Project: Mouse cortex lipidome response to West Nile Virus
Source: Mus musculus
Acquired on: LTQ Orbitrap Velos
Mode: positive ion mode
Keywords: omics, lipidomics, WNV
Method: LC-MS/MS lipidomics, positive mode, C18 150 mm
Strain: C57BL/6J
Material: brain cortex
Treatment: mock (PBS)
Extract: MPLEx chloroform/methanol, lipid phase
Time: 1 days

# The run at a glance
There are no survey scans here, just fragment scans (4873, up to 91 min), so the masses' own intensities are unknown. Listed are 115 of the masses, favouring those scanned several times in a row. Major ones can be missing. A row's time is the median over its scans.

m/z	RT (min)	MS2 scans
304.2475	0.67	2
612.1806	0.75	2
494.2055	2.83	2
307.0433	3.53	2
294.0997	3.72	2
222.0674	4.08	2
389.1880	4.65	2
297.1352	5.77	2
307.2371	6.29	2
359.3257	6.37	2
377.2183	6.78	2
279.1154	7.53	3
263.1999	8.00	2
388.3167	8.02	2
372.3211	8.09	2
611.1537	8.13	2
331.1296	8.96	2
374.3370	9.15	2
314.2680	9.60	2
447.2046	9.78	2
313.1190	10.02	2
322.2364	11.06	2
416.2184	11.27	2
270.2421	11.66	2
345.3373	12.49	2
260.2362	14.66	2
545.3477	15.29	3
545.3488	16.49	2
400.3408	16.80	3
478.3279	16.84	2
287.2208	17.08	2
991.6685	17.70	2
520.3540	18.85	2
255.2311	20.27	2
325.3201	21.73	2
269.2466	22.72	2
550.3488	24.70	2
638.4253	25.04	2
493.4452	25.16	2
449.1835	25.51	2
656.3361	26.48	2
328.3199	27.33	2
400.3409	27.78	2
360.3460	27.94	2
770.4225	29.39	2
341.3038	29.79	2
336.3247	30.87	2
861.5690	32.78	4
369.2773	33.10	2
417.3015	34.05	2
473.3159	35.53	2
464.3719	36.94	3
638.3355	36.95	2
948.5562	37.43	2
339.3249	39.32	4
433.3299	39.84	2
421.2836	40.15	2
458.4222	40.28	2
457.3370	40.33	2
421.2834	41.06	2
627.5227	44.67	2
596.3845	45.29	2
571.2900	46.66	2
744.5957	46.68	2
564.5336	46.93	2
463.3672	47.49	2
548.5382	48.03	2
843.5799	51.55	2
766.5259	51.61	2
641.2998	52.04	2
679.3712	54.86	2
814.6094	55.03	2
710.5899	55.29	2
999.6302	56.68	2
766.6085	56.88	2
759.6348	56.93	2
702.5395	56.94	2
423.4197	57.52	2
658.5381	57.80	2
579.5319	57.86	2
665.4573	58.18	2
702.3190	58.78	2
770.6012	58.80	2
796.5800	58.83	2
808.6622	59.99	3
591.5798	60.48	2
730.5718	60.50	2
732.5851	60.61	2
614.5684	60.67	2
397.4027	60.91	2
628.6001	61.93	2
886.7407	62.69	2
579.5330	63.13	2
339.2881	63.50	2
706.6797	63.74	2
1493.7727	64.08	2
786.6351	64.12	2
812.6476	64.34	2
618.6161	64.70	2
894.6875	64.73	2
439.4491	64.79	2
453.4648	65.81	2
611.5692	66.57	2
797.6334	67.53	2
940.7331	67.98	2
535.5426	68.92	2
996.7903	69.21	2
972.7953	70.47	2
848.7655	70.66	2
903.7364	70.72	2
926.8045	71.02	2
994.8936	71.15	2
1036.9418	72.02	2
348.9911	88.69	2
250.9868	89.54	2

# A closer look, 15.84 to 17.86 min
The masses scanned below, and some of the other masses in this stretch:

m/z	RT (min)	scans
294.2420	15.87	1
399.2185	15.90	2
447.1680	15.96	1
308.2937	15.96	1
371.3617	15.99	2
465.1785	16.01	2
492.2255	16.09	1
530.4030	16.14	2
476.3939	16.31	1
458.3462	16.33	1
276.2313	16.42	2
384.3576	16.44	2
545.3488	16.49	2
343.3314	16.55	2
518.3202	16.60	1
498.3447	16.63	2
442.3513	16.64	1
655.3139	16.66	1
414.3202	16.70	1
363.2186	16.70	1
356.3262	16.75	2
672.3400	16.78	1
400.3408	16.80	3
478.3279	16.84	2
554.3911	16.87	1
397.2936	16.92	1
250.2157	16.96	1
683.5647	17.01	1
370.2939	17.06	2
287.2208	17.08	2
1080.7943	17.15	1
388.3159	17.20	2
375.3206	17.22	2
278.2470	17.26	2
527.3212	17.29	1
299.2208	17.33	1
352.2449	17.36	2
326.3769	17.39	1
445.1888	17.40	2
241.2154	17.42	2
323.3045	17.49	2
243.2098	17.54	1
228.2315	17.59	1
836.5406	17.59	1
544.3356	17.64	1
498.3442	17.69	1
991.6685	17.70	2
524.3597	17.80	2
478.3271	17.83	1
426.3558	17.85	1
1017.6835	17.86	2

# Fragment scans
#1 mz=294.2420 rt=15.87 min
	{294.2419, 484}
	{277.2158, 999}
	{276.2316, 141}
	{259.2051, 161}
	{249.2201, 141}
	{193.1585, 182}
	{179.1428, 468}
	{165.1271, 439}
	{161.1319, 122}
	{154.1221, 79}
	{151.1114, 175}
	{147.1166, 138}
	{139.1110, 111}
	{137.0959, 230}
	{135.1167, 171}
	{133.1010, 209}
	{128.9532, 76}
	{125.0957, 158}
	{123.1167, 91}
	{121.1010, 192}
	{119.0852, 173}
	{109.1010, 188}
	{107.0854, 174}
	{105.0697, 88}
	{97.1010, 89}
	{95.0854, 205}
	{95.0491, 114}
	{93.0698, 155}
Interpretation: Composition C18H32NO2+; not identified further.
Peak formulas, by exact mass:
  294.2419 C18H32NO2+ (precursor)
  277.2158 C18H29O2+ (loss of NH3)
  276.2316 C18H30NO+ (loss of H2O)
  259.2051 C18H27O+ (loss of H2O + NH3)
  249.2201 C17H29O+ (loss of CH3NO)
  193.1585 C13H21O+
  179.1428 C12H19O+
  165.1271 C11H17O+
  161.1319 C12H17+
  154.1221 C9H16NO+
  151.1114 C10H15O+
  147.1166 C11H15+
  139.1110 C9H15O+
  137.0959 C9H13O+
  135.1167 C10H15+
  133.1010 C10H13+
  125.0957 C8H13O+
  123.1167 C9H15+
  121.1010 C9H13+
  119.0852 C9H11+
  109.1010 C8H13+
  107.0854 C8H11+
  105.0697 C8H9+
  97.1010 C7H13+
  95.0854 C7H11+
  95.0491 C6H7O+
  93.0698 C7H9+

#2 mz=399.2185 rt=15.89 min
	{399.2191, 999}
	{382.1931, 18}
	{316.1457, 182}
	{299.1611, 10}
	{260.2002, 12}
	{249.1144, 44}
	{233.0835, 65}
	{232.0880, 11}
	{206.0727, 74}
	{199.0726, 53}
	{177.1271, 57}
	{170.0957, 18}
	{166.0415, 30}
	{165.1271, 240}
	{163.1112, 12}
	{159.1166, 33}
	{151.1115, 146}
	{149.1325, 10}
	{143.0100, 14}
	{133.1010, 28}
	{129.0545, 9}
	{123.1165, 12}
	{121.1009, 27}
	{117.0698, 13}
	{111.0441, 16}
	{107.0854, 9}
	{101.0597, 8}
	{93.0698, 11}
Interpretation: Low-mass fragments fit 170.0957 C12H12N+, 159.1166 C12H15+, 151.1115 C10H15O+, 133.1010 C10H13+, 121.1009 C9H13+, 117.0698 C9H9+, 111.0441 C6H7O2+. Candidate ion formulas, none certain: C24H32ClN2O+, score 0.24.

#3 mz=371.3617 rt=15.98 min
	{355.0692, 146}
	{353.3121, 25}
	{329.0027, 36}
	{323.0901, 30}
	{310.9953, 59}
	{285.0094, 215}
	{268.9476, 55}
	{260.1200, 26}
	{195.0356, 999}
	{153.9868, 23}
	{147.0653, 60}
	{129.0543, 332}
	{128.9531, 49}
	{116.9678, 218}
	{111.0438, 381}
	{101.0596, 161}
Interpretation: Low-mass fragments fit 111.0438 C6H7O2+, 101.0596 C5H9O2+.

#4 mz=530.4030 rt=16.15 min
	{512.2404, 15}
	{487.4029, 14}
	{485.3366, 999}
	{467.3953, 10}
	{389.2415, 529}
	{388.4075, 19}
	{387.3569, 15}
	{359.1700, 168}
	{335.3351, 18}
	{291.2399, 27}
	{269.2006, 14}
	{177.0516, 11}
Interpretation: Tentative composition C29H56NO7+. This scan alone may not settle the call.

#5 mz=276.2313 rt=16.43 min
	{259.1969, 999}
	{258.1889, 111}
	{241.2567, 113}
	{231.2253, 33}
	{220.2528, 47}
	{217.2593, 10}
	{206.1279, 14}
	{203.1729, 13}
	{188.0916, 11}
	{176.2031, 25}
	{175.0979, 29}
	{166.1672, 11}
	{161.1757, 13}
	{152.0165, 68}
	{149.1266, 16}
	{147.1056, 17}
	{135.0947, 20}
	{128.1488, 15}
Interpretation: Composition C18H30NO+; not identified further. This scan alone may not settle the call. Some main peaks are unassigned, so the spectrum may be mixed.

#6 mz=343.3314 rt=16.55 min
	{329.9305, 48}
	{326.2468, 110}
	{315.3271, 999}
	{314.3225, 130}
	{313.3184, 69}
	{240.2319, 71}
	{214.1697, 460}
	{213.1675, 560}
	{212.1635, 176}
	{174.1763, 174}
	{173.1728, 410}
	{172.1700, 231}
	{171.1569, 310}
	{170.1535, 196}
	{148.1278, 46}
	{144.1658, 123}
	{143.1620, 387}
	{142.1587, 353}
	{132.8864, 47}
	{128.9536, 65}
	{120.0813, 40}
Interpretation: Low-mass fragments fit 172.1700 C10H22NO+, 142.1587 C9H20N+.

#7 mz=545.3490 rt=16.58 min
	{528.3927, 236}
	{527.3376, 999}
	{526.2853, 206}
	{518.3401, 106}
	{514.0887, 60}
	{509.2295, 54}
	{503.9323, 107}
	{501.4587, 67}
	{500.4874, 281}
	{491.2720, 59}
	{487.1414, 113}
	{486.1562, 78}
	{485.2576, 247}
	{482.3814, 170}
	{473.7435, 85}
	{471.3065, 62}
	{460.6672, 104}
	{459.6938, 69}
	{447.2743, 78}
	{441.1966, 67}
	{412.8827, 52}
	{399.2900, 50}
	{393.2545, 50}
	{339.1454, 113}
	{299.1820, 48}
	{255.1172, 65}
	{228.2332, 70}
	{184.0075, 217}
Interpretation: Mass differences fit HCN to 518.3401. Candidate ion formulas, none certain: C32H50ClN2O3+, score 0.17.

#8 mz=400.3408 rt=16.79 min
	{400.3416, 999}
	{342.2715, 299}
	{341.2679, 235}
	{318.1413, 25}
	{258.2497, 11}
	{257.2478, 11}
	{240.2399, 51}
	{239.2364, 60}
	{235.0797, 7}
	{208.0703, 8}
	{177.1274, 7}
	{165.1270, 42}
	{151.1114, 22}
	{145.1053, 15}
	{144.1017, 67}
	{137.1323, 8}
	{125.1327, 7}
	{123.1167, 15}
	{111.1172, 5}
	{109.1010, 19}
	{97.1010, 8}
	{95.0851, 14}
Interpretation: Composition C23H46NO4+; not identified further. Likely class: Fatty Acyls.
Peak formulas, by exact mass:
  400.3416 C23H46NO4+ (precursor)
  341.2679 C20H37O4+ (loss of C3H9N)
  239.2364 C16H31O+
  165.1270 C11H17O+
  151.1114 C10H15O+
  144.1017 C7H14NO2+
  123.1167 C9H15+
  109.1010 C8H13+
  95.0851 C7H11+

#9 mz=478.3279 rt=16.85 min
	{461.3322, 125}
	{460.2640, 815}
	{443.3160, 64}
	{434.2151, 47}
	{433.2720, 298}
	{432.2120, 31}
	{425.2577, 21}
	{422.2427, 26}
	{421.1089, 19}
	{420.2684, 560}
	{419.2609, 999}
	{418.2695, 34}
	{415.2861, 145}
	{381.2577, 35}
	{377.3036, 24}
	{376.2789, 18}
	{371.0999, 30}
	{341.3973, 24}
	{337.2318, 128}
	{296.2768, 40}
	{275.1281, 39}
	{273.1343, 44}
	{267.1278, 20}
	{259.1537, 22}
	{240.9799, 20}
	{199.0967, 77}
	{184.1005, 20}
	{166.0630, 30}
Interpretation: Composition C24H49NO6P+; not identified further. This scan alone may not settle the call.

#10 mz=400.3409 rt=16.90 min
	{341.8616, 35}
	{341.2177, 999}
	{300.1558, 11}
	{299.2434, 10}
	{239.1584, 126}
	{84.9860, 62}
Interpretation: Tentative composition C23H46NO4+. Some main peaks are unassigned, so the spectrum may be mixed.

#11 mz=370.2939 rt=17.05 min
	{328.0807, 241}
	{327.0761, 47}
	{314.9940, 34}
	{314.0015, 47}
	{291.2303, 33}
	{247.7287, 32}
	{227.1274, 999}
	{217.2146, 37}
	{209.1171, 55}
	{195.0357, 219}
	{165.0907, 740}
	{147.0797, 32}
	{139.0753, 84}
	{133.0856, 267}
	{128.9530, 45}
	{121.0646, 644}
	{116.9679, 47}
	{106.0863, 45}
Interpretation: Ion C21H40NO4+, likely [M+NH4]+ of C21H36O4; structure open.
Peak formulas, by exact mass:
  227.1274 C12H19O4+
  165.0907 C10H13O2+
  139.0753 C8H11O2+
  121.0646 C8H9O+

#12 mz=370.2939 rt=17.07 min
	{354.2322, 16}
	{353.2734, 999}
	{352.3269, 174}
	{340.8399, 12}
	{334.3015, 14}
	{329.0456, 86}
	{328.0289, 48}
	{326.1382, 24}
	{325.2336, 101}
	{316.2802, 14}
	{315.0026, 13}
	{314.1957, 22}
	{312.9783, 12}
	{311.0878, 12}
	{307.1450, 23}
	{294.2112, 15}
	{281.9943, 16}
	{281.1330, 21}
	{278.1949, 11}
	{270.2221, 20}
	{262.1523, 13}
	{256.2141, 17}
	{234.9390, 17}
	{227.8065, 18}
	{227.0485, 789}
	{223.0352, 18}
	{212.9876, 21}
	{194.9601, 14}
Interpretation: Tentative composition C21H40NO4+. Some main peaks are unassigned, so the spectrum may be mixed.

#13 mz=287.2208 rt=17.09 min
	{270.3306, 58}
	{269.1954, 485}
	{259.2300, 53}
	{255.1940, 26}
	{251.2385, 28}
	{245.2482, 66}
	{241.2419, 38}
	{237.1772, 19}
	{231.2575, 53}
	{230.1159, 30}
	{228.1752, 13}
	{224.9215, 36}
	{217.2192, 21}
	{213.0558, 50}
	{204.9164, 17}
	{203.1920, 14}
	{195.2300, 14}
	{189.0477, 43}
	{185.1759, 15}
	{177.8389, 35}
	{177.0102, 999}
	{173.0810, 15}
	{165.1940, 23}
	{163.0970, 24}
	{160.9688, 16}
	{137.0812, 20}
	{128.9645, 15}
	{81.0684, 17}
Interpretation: Tentative composition C16H31O4+. Some main peaks are unassigned, so the spectrum may be mixed.

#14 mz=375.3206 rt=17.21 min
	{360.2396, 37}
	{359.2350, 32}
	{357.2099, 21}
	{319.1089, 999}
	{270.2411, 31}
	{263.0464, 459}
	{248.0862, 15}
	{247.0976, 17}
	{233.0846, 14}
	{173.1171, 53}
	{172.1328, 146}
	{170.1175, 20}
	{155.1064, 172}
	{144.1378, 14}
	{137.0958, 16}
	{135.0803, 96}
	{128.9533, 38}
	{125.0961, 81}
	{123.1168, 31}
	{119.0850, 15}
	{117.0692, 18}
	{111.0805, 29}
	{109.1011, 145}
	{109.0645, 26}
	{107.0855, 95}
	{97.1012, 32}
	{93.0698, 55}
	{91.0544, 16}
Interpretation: Low-mass fragments fit 173.1171 C9H17O3+, 155.1064 C9H15O2+, 135.0803 C9H11O+, 125.0961 C8H13O+, 109.1011 C8H13+, 107.0855 C8H11+, 93.0698 C7H9+.

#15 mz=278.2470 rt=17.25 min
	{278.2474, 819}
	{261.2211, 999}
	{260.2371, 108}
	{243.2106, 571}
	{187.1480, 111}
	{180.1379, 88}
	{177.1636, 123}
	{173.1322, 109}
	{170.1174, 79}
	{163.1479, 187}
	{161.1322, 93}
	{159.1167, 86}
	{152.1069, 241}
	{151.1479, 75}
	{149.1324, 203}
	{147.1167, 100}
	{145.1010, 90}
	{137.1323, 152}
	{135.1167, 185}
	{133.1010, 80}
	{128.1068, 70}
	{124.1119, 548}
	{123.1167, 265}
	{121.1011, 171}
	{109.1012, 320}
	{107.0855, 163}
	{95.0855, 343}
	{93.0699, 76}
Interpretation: Tentatively the lipid FA 18:3 amide (C18H31NO, [M+H]+).
Peak formulas, by exact mass:
  278.2474 C18H32NO+ (precursor)
  261.2211 C18H29O+ (loss of NH3)
  260.2371 C18H30N+ (loss of H2O)
  243.2106 C18H27+ (loss of H2O + NH3)
  180.1379 C11H18NO+ (loss of C7H14)
  177.1636 C13H21+
  163.1479 C12H19+
  161.1322 C12H17+
  152.1069 C9H14NO+
  151.1479 C11H19+
  149.1324 C11H17+
  147.1167 C11H15+
  145.1010 C11H13+
  137.1323 C10H17+
  135.1167 C10H15+
  133.1010 C10H13+
  128.1068 C7H14NO+
  124.1119 C8H14N+
  123.1167 C9H15+
  121.1011 C9H13+
  109.1012 C8H13+
  107.0855 C8H11+
  95.0855 C7H11+
  93.0699 C7H9+

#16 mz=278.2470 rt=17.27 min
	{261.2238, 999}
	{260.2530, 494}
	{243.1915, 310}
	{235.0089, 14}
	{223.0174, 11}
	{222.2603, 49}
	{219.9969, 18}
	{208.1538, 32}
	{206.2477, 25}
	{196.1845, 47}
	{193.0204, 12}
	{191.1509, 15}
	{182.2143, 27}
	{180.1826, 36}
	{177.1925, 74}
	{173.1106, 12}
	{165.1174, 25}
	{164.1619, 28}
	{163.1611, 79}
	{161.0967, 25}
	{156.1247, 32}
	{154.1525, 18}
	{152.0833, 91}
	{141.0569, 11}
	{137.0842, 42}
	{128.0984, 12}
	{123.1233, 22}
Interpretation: Composition C18H32NO+; not identified further. This scan alone may not settle the call.

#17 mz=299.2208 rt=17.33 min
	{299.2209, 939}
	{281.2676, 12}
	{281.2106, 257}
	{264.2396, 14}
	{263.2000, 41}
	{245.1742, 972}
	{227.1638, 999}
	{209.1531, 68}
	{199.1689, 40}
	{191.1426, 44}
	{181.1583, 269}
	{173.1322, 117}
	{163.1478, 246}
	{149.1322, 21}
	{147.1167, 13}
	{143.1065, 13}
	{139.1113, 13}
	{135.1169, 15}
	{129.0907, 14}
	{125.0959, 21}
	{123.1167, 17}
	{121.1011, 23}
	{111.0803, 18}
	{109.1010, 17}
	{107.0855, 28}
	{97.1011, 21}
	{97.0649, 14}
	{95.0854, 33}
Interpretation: Ion C17H31O4+, likely [M+H]+ of C17H30O4; structure open.
Peak formulas, by exact mass:
  299.2209 C17H31O4+ (precursor)
  281.2106 C17H29O3+ (loss of H2O)
  263.2000 C17H27O2+ (loss of 2 H2O)
  245.1742 C13H25O4+ (loss of C4H6)
  227.1638 C13H23O3+ (loss of C4H8O)
  209.1531 C13H21O2+ (loss of C4H10O2)
  199.1689 C12H23O2+
  181.1583 C12H21O+
  163.1478 C12H19+
Structure candidates for C17H30O4 [M+H]+, most likely first:
  1,6-dioxacyclononadecane-7,19-dione, O=C1CCCCCCCCCCCC(=O)OCCCCO1 0.29
  3-methyl-1,5-dioxacyclooctadecane-6,18-dione, CC1COC(=O)CCCCCCCCCCCC(=O)OC1 0.20
  other 0.51

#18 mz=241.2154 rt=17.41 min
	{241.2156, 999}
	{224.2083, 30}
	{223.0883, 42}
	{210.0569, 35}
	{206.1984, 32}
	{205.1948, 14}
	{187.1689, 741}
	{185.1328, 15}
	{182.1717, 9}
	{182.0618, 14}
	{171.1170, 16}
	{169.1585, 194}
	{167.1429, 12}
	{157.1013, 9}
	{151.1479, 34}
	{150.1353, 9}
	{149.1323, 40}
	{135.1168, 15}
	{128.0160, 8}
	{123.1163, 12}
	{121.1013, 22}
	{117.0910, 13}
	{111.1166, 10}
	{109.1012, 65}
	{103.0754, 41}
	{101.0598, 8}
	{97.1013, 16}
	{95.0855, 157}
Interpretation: Composition C15H29O2+; not identified further. Likely class: Fatty Acyls.
Peak formulas, by exact mass:
  241.2156 C15H29O2+ (precursor)
  187.1689 C11H23O2+ (loss of C4H6)
  169.1585 C11H21O+ (loss of C4H8O)
  151.1479 C11H19+ (loss of C4H10O2)
  109.1012 C8H13+
  103.0754 C5H11O2+
  95.0855 C7H11+

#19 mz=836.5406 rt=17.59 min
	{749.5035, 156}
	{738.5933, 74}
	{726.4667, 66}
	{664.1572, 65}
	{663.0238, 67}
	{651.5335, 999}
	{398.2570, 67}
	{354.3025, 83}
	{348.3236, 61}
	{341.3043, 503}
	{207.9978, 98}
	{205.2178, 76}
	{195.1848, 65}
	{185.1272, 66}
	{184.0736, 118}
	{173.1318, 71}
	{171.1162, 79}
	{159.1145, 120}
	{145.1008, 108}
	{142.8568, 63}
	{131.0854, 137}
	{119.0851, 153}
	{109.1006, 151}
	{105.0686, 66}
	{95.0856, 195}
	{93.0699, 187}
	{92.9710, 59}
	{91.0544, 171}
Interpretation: [M+H]+ of PS 40:6, C46H78NO10P (rule-based lipid annotation).
Peak formulas, by exact mass:
  726.4667 C39H69NO9P+
  341.3043 C21H41O3+
  173.1318 C13H17+
  171.1162 C13H15+
  145.1008 C11H13+
  131.0854 C10H11+
  119.0851 C9H11+
  109.1006 C8H13+
  95.0856 C7H11+
  93.0699 C7H9+
  91.0544 C7H7+

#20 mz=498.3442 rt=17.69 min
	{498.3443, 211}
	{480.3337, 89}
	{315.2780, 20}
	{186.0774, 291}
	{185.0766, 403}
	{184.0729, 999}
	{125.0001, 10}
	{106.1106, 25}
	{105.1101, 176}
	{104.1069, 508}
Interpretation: Tentative composition C24H51NO7P+. What was isolated is the M+2 isotope of that ion.

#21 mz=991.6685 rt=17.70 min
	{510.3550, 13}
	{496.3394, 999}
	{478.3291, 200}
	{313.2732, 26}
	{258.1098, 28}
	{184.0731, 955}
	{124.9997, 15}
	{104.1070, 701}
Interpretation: Composition C48H101N2O14P2+; not identified further. Likely class: Glycerophospholipids.
Peak formulas, by exact mass:
  184.0731 C5H15NO4P+
  104.1070 C5H14NO+

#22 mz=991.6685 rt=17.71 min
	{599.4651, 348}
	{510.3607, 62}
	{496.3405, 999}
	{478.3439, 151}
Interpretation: Composition C48H101N2O14P2+; not identified further. This scan alone may not settle the call.
Peak formulas, by exact mass:
  478.3439 C28H49NO3P+

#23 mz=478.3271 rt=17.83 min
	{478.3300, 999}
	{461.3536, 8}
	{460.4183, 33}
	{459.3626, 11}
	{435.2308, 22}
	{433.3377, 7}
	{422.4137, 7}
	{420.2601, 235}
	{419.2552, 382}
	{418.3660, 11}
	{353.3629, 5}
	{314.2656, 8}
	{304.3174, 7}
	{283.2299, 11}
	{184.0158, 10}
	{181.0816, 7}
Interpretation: Composition C24H49NO6P+; not identified further. Likely class: Glycerophospholipids. This scan alone may not settle the call.
Peak formulas, by exact mass:
  478.3300 C24H49NO6P+ (precursor)
  419.2552 C21H40O6P+ (loss of C3H9N)

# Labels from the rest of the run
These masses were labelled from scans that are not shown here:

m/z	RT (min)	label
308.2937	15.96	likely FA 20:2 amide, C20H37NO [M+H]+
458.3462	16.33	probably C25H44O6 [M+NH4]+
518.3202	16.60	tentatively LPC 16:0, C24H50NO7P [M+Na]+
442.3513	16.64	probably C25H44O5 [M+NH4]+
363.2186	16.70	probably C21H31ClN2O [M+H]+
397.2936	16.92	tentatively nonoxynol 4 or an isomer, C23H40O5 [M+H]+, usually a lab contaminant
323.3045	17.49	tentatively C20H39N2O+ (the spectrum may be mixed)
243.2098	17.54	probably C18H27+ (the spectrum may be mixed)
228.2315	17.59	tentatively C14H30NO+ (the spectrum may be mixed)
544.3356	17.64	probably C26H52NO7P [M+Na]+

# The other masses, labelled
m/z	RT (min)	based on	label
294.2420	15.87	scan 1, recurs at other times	C18H32NO2+ (perhaps background, or a peak's tail)
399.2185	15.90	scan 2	unknown
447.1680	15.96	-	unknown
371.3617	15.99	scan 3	unknown
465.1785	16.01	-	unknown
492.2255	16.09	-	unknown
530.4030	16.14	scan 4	tentatively C29H56NO7+
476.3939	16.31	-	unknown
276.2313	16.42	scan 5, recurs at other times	probably C18H30NO+ (the spectrum may be mixed) (perhaps background, or a peak's tail)
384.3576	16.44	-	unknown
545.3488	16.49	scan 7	unknown
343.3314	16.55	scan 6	unknown
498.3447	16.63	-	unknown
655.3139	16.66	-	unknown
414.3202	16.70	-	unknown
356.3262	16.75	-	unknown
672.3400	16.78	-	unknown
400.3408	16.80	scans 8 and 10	C23H46NO4+
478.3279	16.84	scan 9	probably C24H49NO6P+
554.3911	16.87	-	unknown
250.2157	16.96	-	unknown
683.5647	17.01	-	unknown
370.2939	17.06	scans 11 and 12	probably C21H36O4 [M+NH4]+
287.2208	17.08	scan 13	tentatively C16H31O4+ (the spectrum may be mixed)
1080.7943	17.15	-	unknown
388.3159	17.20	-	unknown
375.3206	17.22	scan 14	unknown
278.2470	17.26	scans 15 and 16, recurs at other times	tentatively FA 18:3 amide, C18H31NO [M+H]+ (perhaps background, or a peak's tail)
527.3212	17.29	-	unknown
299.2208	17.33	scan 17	probably C17H30O4 [M+H]+
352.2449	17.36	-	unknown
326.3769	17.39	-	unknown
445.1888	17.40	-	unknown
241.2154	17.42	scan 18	C15H29O2+
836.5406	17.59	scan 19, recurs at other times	PS 40:6, C46H78NO10P [M+H]+ (perhaps background, or a peak's tail)
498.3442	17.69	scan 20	perhaps an isotope peak of C24H51NO7P+
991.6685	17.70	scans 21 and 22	C48H101N2O14P2+
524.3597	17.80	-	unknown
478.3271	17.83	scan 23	probably C24H49NO6P+
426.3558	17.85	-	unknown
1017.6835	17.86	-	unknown